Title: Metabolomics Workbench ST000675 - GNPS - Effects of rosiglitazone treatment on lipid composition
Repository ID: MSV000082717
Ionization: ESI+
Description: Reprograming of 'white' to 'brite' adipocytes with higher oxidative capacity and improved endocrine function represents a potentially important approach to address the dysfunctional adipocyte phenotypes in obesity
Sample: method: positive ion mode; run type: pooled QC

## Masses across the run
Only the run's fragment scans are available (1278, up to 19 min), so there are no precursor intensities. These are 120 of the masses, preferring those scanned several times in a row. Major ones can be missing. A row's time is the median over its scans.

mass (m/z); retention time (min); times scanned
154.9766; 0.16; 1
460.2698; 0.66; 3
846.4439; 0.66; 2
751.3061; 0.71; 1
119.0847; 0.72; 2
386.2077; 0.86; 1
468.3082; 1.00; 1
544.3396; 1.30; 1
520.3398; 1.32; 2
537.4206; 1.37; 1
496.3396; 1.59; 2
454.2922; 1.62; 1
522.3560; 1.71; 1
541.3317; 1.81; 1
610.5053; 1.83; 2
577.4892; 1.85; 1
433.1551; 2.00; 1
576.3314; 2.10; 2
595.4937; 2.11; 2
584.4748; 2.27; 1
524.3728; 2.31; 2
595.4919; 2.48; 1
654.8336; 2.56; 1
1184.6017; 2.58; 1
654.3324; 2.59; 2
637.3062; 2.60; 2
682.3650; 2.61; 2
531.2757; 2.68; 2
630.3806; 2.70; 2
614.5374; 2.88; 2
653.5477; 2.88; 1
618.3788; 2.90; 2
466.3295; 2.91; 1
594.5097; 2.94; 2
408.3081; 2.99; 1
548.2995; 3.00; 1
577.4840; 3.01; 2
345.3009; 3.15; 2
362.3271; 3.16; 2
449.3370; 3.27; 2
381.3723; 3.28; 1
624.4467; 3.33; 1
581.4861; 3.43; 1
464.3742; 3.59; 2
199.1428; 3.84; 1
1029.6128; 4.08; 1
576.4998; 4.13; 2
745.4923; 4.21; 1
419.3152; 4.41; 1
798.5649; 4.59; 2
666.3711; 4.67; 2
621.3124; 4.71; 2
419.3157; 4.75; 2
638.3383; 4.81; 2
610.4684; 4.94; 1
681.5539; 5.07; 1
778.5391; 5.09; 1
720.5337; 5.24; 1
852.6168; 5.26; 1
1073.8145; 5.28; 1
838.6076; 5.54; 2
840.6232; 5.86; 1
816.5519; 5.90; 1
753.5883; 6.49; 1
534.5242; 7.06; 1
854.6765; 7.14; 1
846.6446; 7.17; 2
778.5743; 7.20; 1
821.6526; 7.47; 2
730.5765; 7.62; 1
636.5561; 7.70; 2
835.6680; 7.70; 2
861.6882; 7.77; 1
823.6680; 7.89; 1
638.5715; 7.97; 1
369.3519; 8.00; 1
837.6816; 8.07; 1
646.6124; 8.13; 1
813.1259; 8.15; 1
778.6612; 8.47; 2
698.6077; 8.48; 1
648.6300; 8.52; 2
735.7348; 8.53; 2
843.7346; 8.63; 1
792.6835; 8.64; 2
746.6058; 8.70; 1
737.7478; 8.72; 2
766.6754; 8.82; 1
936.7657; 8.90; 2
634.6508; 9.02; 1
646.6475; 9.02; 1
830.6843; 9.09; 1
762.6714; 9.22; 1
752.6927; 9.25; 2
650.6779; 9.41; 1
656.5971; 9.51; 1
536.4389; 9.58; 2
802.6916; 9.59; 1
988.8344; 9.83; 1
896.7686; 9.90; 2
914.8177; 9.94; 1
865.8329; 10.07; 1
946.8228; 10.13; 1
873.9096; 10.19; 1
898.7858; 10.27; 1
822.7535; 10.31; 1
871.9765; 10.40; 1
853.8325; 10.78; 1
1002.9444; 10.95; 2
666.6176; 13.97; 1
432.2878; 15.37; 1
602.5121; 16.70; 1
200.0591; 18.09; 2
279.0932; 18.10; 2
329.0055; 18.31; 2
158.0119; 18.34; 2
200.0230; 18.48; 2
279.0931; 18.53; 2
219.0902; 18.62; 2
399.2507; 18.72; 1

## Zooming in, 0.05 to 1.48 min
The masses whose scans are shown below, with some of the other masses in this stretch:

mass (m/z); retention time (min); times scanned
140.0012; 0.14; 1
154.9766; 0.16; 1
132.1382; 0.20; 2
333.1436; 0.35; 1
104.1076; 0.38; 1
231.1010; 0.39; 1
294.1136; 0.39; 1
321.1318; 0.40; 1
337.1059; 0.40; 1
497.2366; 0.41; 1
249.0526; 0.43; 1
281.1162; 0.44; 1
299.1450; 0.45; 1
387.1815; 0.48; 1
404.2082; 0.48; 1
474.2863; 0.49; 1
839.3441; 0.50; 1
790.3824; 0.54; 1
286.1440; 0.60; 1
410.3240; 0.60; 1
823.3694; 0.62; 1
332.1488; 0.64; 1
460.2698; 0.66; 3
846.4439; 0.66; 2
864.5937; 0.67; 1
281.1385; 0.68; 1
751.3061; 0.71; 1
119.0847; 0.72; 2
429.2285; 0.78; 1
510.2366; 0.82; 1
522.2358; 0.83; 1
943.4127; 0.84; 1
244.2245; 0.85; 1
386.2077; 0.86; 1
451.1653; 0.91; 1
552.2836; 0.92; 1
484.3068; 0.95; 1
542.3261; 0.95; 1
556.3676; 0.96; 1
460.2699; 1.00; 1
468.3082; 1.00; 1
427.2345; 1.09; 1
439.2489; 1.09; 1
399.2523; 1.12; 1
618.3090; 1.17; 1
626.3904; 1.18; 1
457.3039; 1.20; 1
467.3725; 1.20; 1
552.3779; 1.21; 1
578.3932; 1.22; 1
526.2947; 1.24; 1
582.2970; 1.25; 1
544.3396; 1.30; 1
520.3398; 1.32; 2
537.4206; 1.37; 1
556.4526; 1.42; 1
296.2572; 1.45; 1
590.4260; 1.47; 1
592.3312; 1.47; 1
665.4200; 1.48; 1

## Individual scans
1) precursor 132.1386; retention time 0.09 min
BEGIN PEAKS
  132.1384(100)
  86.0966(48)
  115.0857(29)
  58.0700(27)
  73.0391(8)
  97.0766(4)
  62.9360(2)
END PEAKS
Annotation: Composition C7H18NO+; not identified further. This scan alone may not settle the call.

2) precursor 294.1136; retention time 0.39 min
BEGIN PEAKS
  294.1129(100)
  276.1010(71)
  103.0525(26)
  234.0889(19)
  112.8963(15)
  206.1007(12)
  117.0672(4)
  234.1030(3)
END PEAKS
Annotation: Level 2: oxaprozin | C18H15NO3 | [M+H]+ | O=C(O)CCc1nc(-c2ccccc2)c(-c2ccccc2)o1. (Organoheterocyclic compounds > Azoles).
Fragment ions:
294.1129 C18H16NO3+ (precursor)
276.1010 C18H14NO2+ (loss of H2O)

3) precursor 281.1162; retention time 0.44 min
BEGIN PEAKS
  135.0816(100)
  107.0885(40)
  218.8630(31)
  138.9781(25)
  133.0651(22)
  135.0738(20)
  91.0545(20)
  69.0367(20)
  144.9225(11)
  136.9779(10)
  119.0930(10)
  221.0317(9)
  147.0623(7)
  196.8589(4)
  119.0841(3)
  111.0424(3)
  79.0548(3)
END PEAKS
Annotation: Low-mass fragments fit 135.0816 C9H11O+, 91.0545 C7H7+. Commonly read as 91.0545 (benzyl or tropylium), though other structures fit.

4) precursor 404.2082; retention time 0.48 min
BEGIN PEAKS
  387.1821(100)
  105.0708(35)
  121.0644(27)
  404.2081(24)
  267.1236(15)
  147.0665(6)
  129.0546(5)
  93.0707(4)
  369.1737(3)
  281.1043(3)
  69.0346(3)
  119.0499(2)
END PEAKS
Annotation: Ion C22H30NO6+, likely [M+NH4]+ of C22H26O6; structure open. Estimated probability 0.99.
Fragment ions:
404.2081 C22H30NO6+ (precursor)
387.1821 C22H27O6+ (loss of NH3)
267.1236 C14H19O5+ (loss of C8H11NO)
147.0665 C6H11O4+
129.0546 C6H9O3+
121.0644 C8H9O+
105.0708 C8H9+
93.0707 C7H9+
Ranked candidates for C22H26O6 [M+NH4]+:
Cc1ccc(C2OC3COC(c4ccc(C)cc4)OC3C(C(O)CO)O2)cc1 (47%)
Cc1cccc(C2OC3COC(c4cccc(C)c4)OC3C(C(O)CO)O2)c1 (6%)
Cc1ccccc1C1OC2COC(c3ccccc3C)OC2C(C(O)CO)O1 (5%)
Cc1ccc(C2OCC(C3OC(c4ccc(C)cc4)OC3C(O)CO)O2)cc1 (4%)
none of these (38%)

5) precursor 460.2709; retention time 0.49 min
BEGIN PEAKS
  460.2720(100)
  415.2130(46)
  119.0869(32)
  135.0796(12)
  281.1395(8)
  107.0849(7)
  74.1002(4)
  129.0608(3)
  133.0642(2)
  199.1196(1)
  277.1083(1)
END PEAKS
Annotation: Ion formula probably C26H38NO6+. Estimated probability 0.59.
Fragment ions:
460.2720 C26H38NO6+ (precursor)
415.2130 C24H31O6+ (loss of C2H7N)
281.1395 C15H21O5+ (loss of C11H17NO)
135.0796 C9H11O+
107.0849 C8H11+

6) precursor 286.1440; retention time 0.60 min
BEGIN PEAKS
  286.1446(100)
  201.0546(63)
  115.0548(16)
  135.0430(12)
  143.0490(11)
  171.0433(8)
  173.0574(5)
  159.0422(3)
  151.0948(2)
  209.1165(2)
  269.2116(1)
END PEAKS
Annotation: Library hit: Piperine; C17H19NO3; [M+H]+; O=C(C=CC=Cc1ccc2c(c1)OCO2)N1CCCCC1. (Alkaloids and derivatives).
Fragment ions:
286.1446 C17H20NO3+ (precursor)
201.0546 C12H9O3+ (piece *C(=O)C=CC=Cc1ccc2c(c1)OCO2)
171.0433 C11H7O2+ (loss of C6H13NO)
143.0490 C10H7O+ (loss of C7H13NO2)
115.0548 C9H7+ (loss of C8H13NO3)

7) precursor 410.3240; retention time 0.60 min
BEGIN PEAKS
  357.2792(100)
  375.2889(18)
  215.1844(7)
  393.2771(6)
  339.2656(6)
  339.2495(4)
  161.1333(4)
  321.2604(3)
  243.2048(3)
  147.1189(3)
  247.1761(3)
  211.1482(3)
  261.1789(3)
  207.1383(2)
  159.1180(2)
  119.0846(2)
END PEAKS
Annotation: ChenoDeoxyCholic acid, CC(CCC(=O)O)C1CCC2C3C(O)CC4CC(O)CCC4(C)C3CCC12C or a close isomer (C24H40O4, [M+NH4]+). Estimated probability 0.93. Class: Steroids and steroid derivatives.
Fragment ions:
375.2889 C24H39O3+ (loss of H2O + NH3)
357.2792 C24H37O2+ (loss of 2 H2O + NH3)

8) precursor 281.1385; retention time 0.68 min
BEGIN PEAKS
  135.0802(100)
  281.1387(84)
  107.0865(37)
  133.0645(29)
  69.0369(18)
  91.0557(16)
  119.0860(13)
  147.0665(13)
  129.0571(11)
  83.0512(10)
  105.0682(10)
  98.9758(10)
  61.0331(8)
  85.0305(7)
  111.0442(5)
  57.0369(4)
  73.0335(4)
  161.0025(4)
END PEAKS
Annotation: Composition C15H21O5+; not identified further. Estimated probability 0.99.
Fragment ions:
281.1387 C15H21O5+ (precursor)
147.0665 C6H11O4+ (loss of C9H10O)
135.0802 C9H11O+ (loss of C6H10O4)
133.0645 C9H9O+ (loss of C6H12O4)
119.0860 C9H11+ (loss of C6H10O5)
111.0442 C6H7O2+ (loss of C9H14O3)
107.0865 C8H11+ (loss of C7H10O5)

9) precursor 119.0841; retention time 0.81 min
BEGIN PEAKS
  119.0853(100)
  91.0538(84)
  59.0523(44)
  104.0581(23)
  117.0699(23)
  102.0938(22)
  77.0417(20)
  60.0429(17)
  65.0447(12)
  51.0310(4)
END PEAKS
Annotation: Neutral losses: C2H4 to 91.0538. Low-mass fragments fit 117.0699 C9H9+, 91.0538 C7H7+. Commonly read as 91.0538 (benzyl or tropylium), though other structures fit.

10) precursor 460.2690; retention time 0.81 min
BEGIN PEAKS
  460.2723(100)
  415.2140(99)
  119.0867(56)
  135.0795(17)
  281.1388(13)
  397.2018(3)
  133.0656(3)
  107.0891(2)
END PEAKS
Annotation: Ion formula probably C26H38NO6+. Estimated probability 0.59.
Fragment ions:
460.2723 C26H38NO6+ (precursor)
415.2140 C24H31O6+ (loss of C2H7N)
281.1388 C15H21O5+ (loss of C11H17NO)
135.0795 C9H11O+
119.0867 C9H11+

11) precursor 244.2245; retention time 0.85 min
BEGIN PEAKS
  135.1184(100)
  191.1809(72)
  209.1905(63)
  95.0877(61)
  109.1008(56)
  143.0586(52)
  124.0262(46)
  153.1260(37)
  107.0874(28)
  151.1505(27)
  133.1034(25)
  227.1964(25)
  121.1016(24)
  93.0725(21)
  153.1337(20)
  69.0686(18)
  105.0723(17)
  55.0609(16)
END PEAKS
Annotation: Not annotated.

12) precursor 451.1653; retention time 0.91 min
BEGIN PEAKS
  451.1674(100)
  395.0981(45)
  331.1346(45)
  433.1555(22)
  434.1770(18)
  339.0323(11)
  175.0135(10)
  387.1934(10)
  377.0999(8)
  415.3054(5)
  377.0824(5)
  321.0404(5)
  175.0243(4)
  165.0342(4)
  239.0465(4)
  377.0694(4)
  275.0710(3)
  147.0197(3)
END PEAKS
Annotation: Tentative formulas, best first: C21H28N2O7P+, score 0.10. Neutral losses: H2O to 433.1555.

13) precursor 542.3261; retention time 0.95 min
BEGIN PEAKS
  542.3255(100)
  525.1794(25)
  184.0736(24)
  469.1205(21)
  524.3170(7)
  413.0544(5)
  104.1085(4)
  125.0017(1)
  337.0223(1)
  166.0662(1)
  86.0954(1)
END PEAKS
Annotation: lysophosphatidylcholine; LPC 20:5; C28H48NO7P; [M+H]+.
Fragment ions:
542.3255 C28H49NO7P+ (precursor)
524.3170 C28H47NO6P+ (loss of H2O)
184.0736 C5H15NO4P+

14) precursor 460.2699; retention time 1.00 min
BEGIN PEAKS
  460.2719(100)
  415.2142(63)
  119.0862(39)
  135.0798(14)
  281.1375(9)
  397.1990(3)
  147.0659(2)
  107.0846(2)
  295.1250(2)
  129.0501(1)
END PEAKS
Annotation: Ion formula probably C26H38NO6+. Estimated probability 0.59.
Fragment ions:
460.2719 C26H38NO6+ (precursor)
415.2142 C24H31O6+ (loss of C2H7N)
397.1990 C24H29O5+
281.1375 C15H21O5+ (loss of C11H17NO)
135.0798 C9H11O+
119.0862 C9H11+

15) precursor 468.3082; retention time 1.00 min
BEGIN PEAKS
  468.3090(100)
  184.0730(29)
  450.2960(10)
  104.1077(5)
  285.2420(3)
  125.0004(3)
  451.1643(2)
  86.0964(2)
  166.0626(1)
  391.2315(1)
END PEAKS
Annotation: Level 3: LPC 14:0 | C22H46NO7P | [M+H]+. The spectrum gives chain length, not branching or attachment site.
Fragment ions:
468.3090 C22H47NO7P+ (precursor)
450.2960 C22H45NO6P+ (loss of H2O)
285.2420 C17H33O3+ (loss of C5H14NO4P)
184.0730 C5H15NO4P+
125.0004 C2H6O4P+
104.1077 C5H14NO+
86.0964 C5H12N+

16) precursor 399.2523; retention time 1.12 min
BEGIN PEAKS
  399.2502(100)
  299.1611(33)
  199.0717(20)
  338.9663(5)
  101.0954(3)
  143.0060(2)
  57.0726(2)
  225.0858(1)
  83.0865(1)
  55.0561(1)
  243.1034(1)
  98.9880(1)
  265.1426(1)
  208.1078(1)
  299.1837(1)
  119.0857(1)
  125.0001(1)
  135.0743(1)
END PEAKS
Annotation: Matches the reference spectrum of Tri(butoxyethyl)phosphate. Formula C18H39O7P, ion [M+H]+, structure CCCCOCCOP(=O)(OCCOCCCC)OCCOCCCC. Alternative with the same formula: CCCCOC(C)OP(=O)(OC(C)OCCCC)OC(C)OCCCC. Class: Organic phosphoric acids and derivatives.
Fragment ions:
399.2502 C18H40O7P+ (precursor)
299.1611 C12H28O6P+ (loss of C6H12O)
125.0001 C2H6O4P+
101.0954 C6H13O+
83.0865 C6H11+

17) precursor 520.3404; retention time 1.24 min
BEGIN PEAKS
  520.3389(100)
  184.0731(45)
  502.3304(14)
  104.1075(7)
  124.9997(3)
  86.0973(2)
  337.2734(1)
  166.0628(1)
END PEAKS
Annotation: LPC 18:2, C26H50NO7P, [M+H]+; lysophosphatidylcholine by its class-specific fragments. The chain is known only by its carbons and double bonds.
Fragment ions:
520.3389 C26H51NO7P+ (precursor)
502.3304 C26H49NO6P+ (loss of H2O)
184.0731 C5H15NO4P+
124.9997 C2H6O4P+
104.1075 C5H14NO+

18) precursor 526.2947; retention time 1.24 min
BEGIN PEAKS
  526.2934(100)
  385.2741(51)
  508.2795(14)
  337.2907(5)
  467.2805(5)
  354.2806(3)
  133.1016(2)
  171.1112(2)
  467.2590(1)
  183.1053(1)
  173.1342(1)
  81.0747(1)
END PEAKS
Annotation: lysophosphatidylethanolamine; LPE 22:6; C27H44NO7P; [M+H]+.
Fragment ions:
526.2934 C27H45NO7P+ (precursor)
508.2795 C27H43NO6P+ (loss of H2O)
385.2741 C25H37O3+ (loss of C2H8NO4P)
354.2806 C24H36NO+ (loss of C3H9O6P)
337.2907 C25H37+ (loss of C2H8NO7P)
133.1016 C10H13+

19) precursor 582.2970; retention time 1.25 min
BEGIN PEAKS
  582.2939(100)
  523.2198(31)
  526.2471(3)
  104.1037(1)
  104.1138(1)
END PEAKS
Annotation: [M+K]+ of LPC 20:4, C28H50NO7P. This ion alone may not settle the call. Estimated probability 0.92.
Fragment ions:
582.2939 C28H50KNO7P+ (precursor)
523.2198 C25H41KO7P+ (loss of C3H9N)

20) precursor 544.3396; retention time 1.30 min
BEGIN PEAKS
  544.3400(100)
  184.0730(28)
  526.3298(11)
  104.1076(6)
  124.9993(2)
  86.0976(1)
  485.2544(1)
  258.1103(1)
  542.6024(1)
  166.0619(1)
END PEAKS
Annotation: Comes out with scan 19, and the two masses fit one molecule, C28H50NO7P, as [M+K]+ there and [M+H]+ here. Lipid: LPC 20:4 (C28H50NO7P, [M+H]+). Double-bond position and branching are not determined.
Fragment ions:
544.3400 C28H51NO7P+ (precursor)
526.3298 C28H49NO6P+ (loss of H2O)
184.0730 C5H15NO4P+
124.9993 C2H6O4P+
104.1076 C5H14NO+
86.0976 C5H12N+

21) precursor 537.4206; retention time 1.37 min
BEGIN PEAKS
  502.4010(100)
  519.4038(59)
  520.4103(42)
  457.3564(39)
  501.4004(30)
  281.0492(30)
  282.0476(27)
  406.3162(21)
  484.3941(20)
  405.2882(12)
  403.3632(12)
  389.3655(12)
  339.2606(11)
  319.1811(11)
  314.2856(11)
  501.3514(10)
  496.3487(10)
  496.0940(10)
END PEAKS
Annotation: Neutral losses: 2 H2O to 501.4004.

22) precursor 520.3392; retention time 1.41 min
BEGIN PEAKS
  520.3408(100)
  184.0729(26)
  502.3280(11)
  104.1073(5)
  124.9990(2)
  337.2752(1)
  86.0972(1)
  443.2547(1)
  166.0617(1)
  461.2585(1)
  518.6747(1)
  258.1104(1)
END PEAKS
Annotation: lysophosphatidylcholine; LPC 18:2; C26H50NO7P; [M+H]+. Double-bond position and branching are not determined.
Fragment ions:
520.3408 C26H51NO7P+ (precursor)
502.3280 C26H49NO6P+ (loss of H2O)
337.2752 C21H37O3+ (loss of C5H14NO4P)
184.0729 C5H15NO4P+
124.9990 C2H6O4P+
104.1073 C5H14NO+

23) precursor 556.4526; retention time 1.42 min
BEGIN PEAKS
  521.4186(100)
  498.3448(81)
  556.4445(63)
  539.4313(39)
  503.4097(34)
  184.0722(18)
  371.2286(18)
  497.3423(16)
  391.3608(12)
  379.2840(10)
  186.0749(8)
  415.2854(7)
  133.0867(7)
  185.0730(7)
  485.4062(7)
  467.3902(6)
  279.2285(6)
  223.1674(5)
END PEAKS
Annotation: Neutral losses: H2O + NH3 to 521.4186. Low-mass fragments fit 133.0867 C6H13O3+.

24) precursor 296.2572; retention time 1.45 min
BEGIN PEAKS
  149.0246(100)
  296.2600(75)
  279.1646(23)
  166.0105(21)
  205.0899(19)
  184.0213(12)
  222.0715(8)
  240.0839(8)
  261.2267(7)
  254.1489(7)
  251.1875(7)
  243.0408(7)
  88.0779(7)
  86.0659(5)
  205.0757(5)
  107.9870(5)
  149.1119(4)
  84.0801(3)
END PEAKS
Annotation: Ion formula probably C18H34NO2+. This scan alone may not settle the call.

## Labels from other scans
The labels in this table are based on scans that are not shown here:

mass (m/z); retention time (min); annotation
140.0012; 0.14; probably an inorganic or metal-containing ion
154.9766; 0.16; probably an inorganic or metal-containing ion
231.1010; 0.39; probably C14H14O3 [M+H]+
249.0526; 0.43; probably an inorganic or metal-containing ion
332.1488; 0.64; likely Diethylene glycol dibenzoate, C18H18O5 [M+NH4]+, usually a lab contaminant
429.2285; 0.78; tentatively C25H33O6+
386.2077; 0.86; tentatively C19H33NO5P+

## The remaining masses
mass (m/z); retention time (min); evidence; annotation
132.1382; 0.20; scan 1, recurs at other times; probably C7H18NO+ (perhaps background, or a peak's tail)
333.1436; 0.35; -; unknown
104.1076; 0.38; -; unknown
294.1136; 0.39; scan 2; putatively oxaprozin, C18H15NO3 [M+H]+
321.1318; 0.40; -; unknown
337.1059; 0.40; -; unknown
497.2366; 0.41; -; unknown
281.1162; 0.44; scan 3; unknown
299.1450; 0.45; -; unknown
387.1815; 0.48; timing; probably [M+H]+ of the molecule that gives 404.2082 (C22H26O6)
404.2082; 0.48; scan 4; probably C22H26O6 [M+NH4]+
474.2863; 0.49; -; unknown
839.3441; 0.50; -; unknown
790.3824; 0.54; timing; probably [2M+NH4]+ of the molecule that gives 404.2082 (C22H26O6)
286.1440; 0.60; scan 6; putatively Piperine, C17H19NO3 [M+H]+
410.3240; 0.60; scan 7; ChenoDeoxyCholic acid or an isomer, C24H40O4 [M+NH4]+
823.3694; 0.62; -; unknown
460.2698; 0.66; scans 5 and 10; tentatively C26H38NO6+
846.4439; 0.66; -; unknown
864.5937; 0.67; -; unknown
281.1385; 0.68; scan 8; C15H21O5+
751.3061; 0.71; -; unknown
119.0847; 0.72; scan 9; unknown
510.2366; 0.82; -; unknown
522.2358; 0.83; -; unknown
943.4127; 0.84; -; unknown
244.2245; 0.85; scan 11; unknown
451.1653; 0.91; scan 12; unknown
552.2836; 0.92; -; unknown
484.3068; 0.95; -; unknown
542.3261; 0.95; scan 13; LPC 20:5, C28H48NO7P [M+H]+
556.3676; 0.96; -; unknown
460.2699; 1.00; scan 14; tentatively C26H38NO6+
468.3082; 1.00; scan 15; LPC 14:0, C22H46NO7P [M+H]+
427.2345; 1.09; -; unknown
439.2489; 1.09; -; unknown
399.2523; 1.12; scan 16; putatively Tri(butoxyethyl)phosphate or an isomer, C18H39O7P [M+H]+, usually a lab contaminant
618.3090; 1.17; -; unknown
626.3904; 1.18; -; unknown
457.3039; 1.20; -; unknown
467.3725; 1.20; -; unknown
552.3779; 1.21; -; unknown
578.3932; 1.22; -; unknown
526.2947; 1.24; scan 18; LPE 22:6, C27H44NO7P [M+H]+
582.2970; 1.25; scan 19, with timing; probably [M+K]+ of the molecule that gives 544.3396 (LPC 20:4)
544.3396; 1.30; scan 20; LPC 20:4, C28H50NO7P [M+H]+
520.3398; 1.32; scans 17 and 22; LPC 18:2, C26H50NO7P [M+H]+
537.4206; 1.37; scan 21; unknown
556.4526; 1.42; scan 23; unknown
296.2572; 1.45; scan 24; tentatively C18H34NO2+
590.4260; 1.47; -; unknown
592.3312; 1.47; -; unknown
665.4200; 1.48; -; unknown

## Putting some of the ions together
- At 0.48 min, 3 masses probably come from one molecule, C22H26O6: 404.2082 [M+NH4]+, 387.1815 [M+H]+ and 790.3824 [2M+NH4]+.
- At 1.30 min, 2 masses probably come from one molecule, LPC 20:4 (C28H50NO7P): 544.3396 [M+H]+ and 582.2970 [M+K]+.